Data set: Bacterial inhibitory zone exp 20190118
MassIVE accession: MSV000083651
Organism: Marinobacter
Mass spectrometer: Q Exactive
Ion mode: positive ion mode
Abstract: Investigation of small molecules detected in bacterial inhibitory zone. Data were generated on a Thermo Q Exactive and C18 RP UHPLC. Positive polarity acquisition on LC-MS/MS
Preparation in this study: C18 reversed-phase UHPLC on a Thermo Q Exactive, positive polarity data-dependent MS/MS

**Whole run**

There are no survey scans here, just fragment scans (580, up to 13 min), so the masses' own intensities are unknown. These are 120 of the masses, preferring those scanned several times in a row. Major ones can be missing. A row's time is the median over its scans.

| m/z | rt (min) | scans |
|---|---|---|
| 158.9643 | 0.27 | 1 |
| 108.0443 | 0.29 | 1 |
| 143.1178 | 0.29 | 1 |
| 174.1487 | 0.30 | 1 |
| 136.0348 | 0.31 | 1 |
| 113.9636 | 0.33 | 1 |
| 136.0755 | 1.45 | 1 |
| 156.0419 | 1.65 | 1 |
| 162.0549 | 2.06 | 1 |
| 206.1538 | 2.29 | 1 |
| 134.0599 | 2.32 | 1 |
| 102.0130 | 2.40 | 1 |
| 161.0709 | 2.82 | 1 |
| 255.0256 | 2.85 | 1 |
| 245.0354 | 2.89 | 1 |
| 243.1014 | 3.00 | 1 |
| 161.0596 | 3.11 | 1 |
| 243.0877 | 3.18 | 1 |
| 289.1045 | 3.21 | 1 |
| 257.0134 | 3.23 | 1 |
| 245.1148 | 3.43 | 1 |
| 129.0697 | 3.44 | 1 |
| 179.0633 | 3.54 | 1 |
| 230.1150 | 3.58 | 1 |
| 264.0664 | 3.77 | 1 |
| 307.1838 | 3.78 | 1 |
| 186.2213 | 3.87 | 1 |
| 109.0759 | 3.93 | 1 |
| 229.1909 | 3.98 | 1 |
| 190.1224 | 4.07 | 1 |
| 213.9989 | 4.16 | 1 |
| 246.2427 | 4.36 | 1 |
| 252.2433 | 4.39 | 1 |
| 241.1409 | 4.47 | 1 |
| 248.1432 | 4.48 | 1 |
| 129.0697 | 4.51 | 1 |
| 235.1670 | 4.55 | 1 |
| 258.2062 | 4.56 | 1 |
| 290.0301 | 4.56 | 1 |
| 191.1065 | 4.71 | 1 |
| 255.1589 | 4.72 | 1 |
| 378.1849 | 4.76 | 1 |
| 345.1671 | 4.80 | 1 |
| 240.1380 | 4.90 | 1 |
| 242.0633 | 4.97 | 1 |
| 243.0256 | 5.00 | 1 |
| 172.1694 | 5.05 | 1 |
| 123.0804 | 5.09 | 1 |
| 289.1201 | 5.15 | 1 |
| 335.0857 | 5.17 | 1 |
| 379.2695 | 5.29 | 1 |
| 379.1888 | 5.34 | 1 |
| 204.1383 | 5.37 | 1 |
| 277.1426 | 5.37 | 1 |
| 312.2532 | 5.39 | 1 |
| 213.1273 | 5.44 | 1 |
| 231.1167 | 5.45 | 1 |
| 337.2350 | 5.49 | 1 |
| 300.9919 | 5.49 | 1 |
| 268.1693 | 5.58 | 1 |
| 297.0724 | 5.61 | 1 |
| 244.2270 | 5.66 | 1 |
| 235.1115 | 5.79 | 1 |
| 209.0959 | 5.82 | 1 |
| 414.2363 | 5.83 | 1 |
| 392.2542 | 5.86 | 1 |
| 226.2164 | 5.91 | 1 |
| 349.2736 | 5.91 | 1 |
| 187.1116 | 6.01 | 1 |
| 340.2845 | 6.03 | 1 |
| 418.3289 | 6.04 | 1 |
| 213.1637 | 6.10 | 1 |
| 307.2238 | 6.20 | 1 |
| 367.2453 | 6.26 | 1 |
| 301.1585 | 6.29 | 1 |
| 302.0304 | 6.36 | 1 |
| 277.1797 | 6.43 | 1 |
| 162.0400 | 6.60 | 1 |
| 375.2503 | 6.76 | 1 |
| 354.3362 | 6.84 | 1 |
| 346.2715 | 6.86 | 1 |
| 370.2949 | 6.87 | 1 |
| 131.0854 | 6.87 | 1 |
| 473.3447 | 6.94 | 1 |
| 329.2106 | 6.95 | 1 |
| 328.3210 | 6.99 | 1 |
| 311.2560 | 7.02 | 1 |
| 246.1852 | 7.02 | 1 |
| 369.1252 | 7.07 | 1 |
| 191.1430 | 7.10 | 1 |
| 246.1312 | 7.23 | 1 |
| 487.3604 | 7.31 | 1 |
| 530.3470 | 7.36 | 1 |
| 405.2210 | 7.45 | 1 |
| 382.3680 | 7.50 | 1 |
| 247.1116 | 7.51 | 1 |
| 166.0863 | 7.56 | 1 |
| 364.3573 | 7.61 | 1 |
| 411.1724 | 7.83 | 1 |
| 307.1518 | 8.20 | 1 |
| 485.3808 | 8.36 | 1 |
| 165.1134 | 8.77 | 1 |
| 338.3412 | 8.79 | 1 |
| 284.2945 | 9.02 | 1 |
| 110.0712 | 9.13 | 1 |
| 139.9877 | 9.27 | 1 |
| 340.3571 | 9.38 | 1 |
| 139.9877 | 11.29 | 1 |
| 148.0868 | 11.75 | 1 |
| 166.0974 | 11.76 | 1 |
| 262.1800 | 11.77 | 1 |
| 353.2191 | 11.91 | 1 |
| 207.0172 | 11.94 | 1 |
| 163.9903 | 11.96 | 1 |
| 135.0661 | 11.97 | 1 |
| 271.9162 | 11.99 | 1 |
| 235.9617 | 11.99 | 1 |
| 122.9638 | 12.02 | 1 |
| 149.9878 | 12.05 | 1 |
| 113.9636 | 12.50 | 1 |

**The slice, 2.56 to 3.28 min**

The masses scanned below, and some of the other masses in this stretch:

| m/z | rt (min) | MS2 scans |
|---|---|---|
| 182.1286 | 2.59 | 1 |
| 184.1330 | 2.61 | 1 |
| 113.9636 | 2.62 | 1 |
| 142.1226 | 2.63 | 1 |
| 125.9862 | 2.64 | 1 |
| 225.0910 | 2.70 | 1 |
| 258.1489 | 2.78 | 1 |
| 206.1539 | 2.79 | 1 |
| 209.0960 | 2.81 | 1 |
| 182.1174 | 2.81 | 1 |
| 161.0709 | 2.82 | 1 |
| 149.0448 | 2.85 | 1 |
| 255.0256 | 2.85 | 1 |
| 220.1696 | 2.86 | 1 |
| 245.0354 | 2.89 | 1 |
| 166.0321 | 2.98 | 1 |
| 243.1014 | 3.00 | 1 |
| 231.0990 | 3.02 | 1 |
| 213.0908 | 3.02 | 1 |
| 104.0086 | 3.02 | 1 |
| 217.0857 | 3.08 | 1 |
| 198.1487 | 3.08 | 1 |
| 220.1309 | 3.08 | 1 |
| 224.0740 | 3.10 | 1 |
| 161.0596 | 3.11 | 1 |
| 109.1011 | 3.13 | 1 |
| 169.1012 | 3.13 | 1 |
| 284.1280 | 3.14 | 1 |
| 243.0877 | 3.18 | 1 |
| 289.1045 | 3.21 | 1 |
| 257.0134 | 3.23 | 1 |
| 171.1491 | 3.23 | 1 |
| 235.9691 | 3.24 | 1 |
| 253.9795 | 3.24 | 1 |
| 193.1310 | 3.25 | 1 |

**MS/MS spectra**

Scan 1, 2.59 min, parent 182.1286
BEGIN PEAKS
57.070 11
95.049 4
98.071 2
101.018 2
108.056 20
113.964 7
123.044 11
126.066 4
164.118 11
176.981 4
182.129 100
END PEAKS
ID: Likely formula C9H15N3O ([M+H]+, ion C9H16N3O+). Likely class: Organonitrogen compounds.
Annotated peaks:
  57.070 C4H9+
  95.049 C6H7O+ (C3H9N3 lost)
  98.071 C4H8N3+ (C5H8O lost)
  108.056 C5H6N3+ (C4H10O lost)
  126.066 C5H8N3O+ (C4H8 lost)
  164.118 C9H14N3+ (H2O lost)
  182.129 C9H16N3O+ (precursor)
Chance of each structure for C9H15N3O [M+H]+:
  2,2-dimethyl-N-(1-methylpyrazol-3-yl)propanamide, Cn1ccc(NC(=O)C(C)(C)C)n1 (0.39)
  none of these (0.61)

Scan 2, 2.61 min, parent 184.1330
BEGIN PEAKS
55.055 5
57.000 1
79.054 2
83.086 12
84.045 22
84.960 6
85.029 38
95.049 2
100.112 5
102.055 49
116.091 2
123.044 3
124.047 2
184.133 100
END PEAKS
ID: Composition C10H18NO2+; not identified further.
Annotated peaks:
  55.055 C4H7+
  83.086 C6H11+
  84.045 C4H6NO+
  85.029 C4H5O2+ (C6H13N lost)
  95.049 C6H7O+ (C4H11NO lost)
  100.112 C6H14N+ (C4H4O2 lost)
  102.055 C4H8NO2+ (C6H10 lost)
  184.133 C10H18NO2+ (precursor)

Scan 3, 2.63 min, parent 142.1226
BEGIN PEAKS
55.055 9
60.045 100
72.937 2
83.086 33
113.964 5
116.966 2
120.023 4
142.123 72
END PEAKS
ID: Likely formula C8H15NO ([M+H]+, ion C8H16NO+).
Annotated peaks:
  55.055 C4H7+ (C4H9NO lost)
  60.045 C2H6NO+ (C6H10 lost)
  83.086 C6H11+ (C2H5NO lost)
  142.123 C8H16NO+ (precursor)
Chance of each structure for C8H15NO [M+H]+:
  N-Cyclohexylacetamide, CC(=O)NC1CCCCC1 (0.47)
  none of these (0.53)

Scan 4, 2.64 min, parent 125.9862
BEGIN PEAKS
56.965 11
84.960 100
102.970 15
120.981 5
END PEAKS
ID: Probably not a sample metabolite as such: calcium adduct ion, CaC3H4NO2+.

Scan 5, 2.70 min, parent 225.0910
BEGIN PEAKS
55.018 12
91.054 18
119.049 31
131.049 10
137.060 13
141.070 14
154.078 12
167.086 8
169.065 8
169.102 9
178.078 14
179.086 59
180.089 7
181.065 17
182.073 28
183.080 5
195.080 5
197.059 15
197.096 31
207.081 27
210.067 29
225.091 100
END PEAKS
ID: Composition C15H13O2+; not identified further.
Annotated peaks:
  55.018 C3H3O+
  91.054 C7H7+
  119.049 C8H7O+
  131.049 C9H7O+ (C6H6O lost)
  137.060 C8H9O2+ (C7H4 lost)
  141.070 C11H9+ (C4H4O2 lost)
  154.078 C12H10+•
  167.086 C13H11+ (C2H2O2 lost)
  169.065 C12H9O+ (C3H4O lost)
  169.102 C13H13+ (C2O2 lost)
  178.078 C14H10+•
  179.086 C14H11+ (CH2O2 lost)
  181.065 C13H9O+ (C2H4O lost)
  182.073 C13H10O+•
  183.080 C13H11O+ (C2H2O lost)
  195.080 C14H11O+ (CH2O lost)
  197.059 C13H9O2+ (C2H4 lost)
  197.096 C14H13O+ (CO lost)
  207.081 C15H11O+ (H2O lost)
  210.067 C14H10O2+•
  225.091 C15H13O2+ (precursor)

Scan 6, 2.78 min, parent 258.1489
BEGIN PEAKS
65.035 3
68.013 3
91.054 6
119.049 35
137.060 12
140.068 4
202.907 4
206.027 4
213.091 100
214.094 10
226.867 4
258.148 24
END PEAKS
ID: Composition C16H20NO2+; not identified further. Likely class: Benzene and substituted derivatives.
Annotated peaks:
  91.054 C7H7+
  119.049 C8H7O+
  137.060 C8H9O2+
  213.091 C14H13O2+ (C2H7N lost)
  258.148 C16H20NO2+ (precursor)

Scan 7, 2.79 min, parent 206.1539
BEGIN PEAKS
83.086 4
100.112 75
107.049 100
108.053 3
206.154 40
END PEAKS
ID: Likely formula C13H19NO ([M+H]+, ion C13H20NO+). Likely class: Phenols.
Annotated peaks:
  100.112 C6H14N+
  107.049 C7H7O+ (C6H13N lost)
  206.154 C13H20NO+ (precursor)
Chance of each structure for C13H19NO [M+H]+:
  2-[(cyclohexylamino)methyl]phenol, Oc1ccccc1CNC1CCCCC1 (0.46)
  none of these (0.54)

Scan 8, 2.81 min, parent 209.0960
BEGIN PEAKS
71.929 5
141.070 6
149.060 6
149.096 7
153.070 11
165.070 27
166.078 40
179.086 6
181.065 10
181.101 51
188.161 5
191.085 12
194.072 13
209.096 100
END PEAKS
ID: Composition C15H13O+; not identified further.
Annotated peaks:
  141.070 C11H9+ (C4H4O lost)
  153.070 C12H9+ (C3H4O lost)
  165.070 C13H9+ (C2H4O lost)
  166.078 C13H10+•
  179.086 C14H11+ (CH2O lost)
  181.065 C13H9O+ (C2H4 lost)
  181.101 C14H13+ (CO lost)
  191.085 C15H11+ (H2O lost)
  194.072 C14H10O+•
  209.096 C15H13O+ (precursor)

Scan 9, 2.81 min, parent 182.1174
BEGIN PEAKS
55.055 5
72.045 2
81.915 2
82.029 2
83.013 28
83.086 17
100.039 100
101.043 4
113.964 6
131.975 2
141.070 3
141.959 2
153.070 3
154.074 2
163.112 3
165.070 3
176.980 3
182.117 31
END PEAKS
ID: Likely formula C10H15NO2 ([M+H]+, ion C10H16NO2+).
Annotated peaks:
  55.055 C4H7+
  83.013 C4H3O2+ (C6H13N lost)
  83.086 C6H11+ (C4H5NO2 lost)
  100.039 C4H6NO2+ (C6H10 lost)
  182.117 C10H16NO2+ (precursor)
Chance of each structure for C10H15NO2 [M+H]+:
  O=CC=CC(=O)NC1CCCCC1 (in silico) (0.14)
  none of these (0.86)

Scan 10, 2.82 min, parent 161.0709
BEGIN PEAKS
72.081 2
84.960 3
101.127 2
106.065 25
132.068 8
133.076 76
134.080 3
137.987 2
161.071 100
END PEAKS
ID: Likely formula C9H8N2O ([M+H]+, ion C9H9N2O+).
Annotated peaks:
  106.065 C7H8N+ (C2HNO lost)
  132.068 C8H8N2+•
  133.076 C8H9N2+ (CO lost)
  161.071 C9H9N2O+ (precursor)
Chance of each structure for C9H8N2O [M+H]+:
  N-(1H-indol-3-yl)formamide, O=CNc1c[nH]c2ccccc12 (0.20)
  4-(1,3-oxazol-5-yl)aniline, Nc1ccc(-c2cnco2)cc1 (0.04)
  none of these (0.76)

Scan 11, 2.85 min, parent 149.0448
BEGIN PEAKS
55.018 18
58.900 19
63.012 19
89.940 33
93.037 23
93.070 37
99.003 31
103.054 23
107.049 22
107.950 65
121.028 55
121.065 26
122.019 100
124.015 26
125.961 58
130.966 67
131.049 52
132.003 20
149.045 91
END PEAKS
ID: Unknown.

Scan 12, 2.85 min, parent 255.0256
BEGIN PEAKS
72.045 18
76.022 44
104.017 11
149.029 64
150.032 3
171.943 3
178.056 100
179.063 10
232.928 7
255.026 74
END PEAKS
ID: Tentative composition C10H11N2O2S2+.
Annotated peaks:
  72.045 C3H6NO+
  76.022 C2H6NS+
  104.017 C3H6NOS+
  149.029 C8H7NS+•
  178.056 C9H10N2S+•
  255.026 C10H11N2O2S2+ (precursor)

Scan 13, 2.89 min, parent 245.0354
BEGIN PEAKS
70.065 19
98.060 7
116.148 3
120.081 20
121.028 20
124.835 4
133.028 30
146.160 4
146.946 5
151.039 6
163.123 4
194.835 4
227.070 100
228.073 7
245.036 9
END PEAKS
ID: Low-mass fragments fit 98.060 C5H8NO+, 70.065 C4H8N+.

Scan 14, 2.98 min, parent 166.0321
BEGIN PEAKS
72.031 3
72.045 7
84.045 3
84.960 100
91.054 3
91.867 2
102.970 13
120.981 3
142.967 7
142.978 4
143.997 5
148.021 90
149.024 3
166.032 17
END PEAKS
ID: Tentative composition C8H8NOS+. Much of the strong signal is not assigned to this ion.

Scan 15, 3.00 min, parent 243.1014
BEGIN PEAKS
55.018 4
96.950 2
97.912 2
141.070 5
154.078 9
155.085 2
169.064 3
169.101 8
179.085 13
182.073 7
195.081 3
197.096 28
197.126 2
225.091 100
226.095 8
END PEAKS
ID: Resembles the [M+H]+ spectrum of Fenbufen (O=C(O)CCC(=O)c1ccc(-c2ccccc2)cc1, m/z 255.1016); the precursor differs by -C. 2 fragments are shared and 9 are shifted. Ion C15H15O3+, neutral C15H14O3. The formula is firmer than the structure.
Annotated peaks:
  55.018 C3H3O+
  141.070 C11H9+
  155.085 C12H11+ (C3H4O3 lost)
  169.064 C12H9O+ (C3H6O2 lost)
  169.101 C13H13+ (C2H2O3 lost)
  179.085 C14H11+ (CH2O2 + H2O lost)
  197.096 C14H13O+ (CH2O2 lost)
  225.091 C15H13O2+ (H2O lost)

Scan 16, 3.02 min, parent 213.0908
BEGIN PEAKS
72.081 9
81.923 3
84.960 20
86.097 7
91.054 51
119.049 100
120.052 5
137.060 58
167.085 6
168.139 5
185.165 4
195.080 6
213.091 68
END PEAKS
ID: Composition C14H13O2+; not identified further.
Annotated peaks:
  91.054 C7H7+
  119.049 C8H7O+ (C6H6O lost)
  137.060 C8H9O2+ (C6H4 lost)
  167.085 C13H11+ (CH2O2 lost)
  195.080 C14H11O+ (H2O lost)
  213.091 C14H13O2+ (precursor)

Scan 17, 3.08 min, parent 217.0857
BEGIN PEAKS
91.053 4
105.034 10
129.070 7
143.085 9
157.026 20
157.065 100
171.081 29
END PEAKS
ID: Composition C13H13O3+; not identified further.
Annotated peaks:
  91.053 C7H7+
  105.034 C7H5O+
  129.070 C10H9+ (C3H4O3 lost)
  143.085 C11H11+ (C2H2O3 lost)
  157.065 C11H9O+ (C2H4O2 lost)
  171.081 C12H11O+ (CH2O2 lost)

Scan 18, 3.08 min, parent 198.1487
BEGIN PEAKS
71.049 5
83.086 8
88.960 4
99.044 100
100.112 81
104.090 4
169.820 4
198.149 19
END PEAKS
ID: Likely formula C11H19NO2 ([M+H]+, ion C11H20NO2+).
Annotated peaks:
  71.049 C4H7O+
  83.086 C6H11+
  99.044 C5H7O2+ (C6H13N lost)
  100.112 C6H14N+ (C5H6O2 lost)
  198.149 C11H20NO2+ (precursor)
Chance of each structure for C11H19NO2 [M+H]+:
  N-cyclohexyl-4-oxopentanamide, CC(=O)CCC(=O)NC1CCCCC1 (0.36)
  none of these (0.64)

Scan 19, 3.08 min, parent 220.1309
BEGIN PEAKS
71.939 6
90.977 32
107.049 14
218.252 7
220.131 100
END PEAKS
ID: Elutes with scan 18, and together they fit one molecule, C11H19NO2, as [M+H]+ there and [M+Na]+ here. So this ion is probably C11H19NNaO2+.

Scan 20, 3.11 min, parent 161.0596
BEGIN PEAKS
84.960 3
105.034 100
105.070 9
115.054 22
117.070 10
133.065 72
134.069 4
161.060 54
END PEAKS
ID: Composition C10H9O2+; not identified further.
Annotated peaks:
  105.034 C7H5O+ (C3H4O lost)
  105.070 C8H9+ (C2O2 lost)
  115.054 C9H7+ (CH2O2 lost)
  117.070 C9H9+ (CO2 lost)
  133.065 C9H9O+ (CO lost)
  161.060 C10H9O2+ (precursor)

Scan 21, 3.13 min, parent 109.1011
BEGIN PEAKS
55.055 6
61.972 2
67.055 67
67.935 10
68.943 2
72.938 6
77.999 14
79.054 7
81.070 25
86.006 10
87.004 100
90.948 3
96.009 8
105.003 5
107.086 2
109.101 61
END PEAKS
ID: Composition C8H13+; not identified further. This scan alone may not settle the call.

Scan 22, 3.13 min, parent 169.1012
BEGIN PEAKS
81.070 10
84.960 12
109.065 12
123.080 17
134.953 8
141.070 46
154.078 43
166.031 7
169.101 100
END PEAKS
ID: Composition C13H13+; not identified further.
Annotated peaks:
  81.070 C6H9+ (C7H4 lost)
  141.070 C11H9+ (C2H4 lost)
  154.078 C12H10+•
  169.101 C13H13+ (precursor)

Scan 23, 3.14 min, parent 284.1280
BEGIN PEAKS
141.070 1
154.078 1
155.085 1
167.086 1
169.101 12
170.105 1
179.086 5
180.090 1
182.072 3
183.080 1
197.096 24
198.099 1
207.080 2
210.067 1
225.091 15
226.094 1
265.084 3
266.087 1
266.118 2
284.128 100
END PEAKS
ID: Composition C17H18NO3+; not identified further.
Annotated peaks:
  141.070 C11H9+
  167.086 C13H11+
  169.101 C13H13+
  179.086 C14H11+
  182.072 C13H10O+•
  197.096 C14H13O+ (C3H5NO2 lost)
  207.080 C15H11O+ (C2H7NO2 lost)
  225.091 C15H13O2+ (C2H5NO lost)
  266.118 C17H16NO2+ (H2O lost)
  284.128 C17H18NO3+ (precursor)

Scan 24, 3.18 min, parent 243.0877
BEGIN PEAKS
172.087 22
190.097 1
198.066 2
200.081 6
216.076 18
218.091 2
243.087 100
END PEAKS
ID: lumichrome, C12H10N4O2, [M+H]+, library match (level 2). SMILES n1c2cc(C)c(C)cc2nc2nc(O)nc(O)c12. (Pteridines and derivatives).
Annotated peaks:
  172.087 C10H10N3+ (C2HNO2 lost)
  198.066 C11H8N3O+ (CH3NO lost)
  200.081 C11H10N3O+ (HNCO lost)
  216.076 C11H10N3O2+ (HCN lost)
  243.087 C12H11N4O2+ (precursor)

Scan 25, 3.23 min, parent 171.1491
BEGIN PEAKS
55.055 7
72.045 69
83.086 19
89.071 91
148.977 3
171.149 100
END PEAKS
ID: Likely formula C9H18N2O ([M+H]+, ion C9H19N2O+).
Annotated peaks:
  55.055 C4H7+
  72.045 C3H6NO+ (C6H13N lost)
  83.086 C6H11+ (C3H8N2O lost)
  89.071 C3H9N2O+ (C6H10 lost)
  171.149 C9H19N2O+ (precursor)
Chance of each structure for C9H18N2O [M+H]+:
  3-Cyclohexyl-1,1-dimethylurea, CN(C)C(=O)NC1CCCCC1 (0.28)
  none of these (0.72)

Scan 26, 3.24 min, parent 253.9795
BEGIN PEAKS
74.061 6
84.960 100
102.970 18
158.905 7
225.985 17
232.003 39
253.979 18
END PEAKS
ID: Likely inorganic or metal-containing ion.

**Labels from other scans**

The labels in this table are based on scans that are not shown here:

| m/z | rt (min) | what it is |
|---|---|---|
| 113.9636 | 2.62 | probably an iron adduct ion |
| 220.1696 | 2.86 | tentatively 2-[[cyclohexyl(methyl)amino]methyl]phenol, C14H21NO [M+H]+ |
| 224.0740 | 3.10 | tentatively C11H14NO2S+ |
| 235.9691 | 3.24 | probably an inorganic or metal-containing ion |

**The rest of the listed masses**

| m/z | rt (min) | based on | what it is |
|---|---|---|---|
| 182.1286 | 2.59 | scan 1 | probably C9H15N3O [M+H]+ |
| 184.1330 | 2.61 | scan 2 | C10H18NO2+ |
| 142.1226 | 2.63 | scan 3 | probably C8H15NO [M+H]+ |
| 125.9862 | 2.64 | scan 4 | probably a calcium adduct ion |
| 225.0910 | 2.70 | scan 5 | C15H13O2+ |
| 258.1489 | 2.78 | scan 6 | C16H20NO2+ |
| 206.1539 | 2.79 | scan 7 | probably C13H19NO [M+H]+ |
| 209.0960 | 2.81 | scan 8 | C15H13O+ |
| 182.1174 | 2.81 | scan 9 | probably C10H15NO2 [M+H]+ |
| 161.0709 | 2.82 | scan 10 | probably C9H8N2O [M+H]+ |
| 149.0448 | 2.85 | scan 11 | unassigned |
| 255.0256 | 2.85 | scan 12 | tentatively C10H11N2O2S2+ |
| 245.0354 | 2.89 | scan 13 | unassigned |
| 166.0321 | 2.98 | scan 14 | tentatively C8H8NOS+ (the spectrum may be mixed) |
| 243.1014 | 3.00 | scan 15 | probably C15H14O3 [M+H]+ |
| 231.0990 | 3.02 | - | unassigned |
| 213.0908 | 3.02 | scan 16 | C14H13O2+ |
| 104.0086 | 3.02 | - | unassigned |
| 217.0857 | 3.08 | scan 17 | C13H13O3+ |
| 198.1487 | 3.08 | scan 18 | probably C11H19NO2 [M+H]+ |
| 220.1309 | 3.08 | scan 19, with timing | probably [M+Na]+ of the molecule that gives 198.1487 (C11H19NO2) |
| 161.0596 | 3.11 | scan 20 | C10H9O2+ |
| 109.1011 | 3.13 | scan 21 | probably C8H13+ |
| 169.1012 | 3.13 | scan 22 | C13H13+ |
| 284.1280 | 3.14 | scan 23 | C17H18NO3+ |
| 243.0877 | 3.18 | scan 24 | putatively lumichrome, C12H10N4O2 [M+H]+ |
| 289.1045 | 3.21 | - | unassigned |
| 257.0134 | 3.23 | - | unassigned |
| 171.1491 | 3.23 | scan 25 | probably C9H18N2O [M+H]+ |
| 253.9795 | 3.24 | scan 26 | probably an inorganic or metal-containing ion |
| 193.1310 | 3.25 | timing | probably [M+Na]+ of the molecule that gives 171.1491 (C9H18N2O) |

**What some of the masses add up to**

- At 3.08 min, 2 masses probably come from one molecule, C11H19NO2: 198.1487 [M+H]+ and 220.1309 [M+Na]+.
- At 3.23 min, 2 masses probably come from one molecule, C9H18N2O: 171.1491 [M+H]+ and 193.1310 [M+Na]+.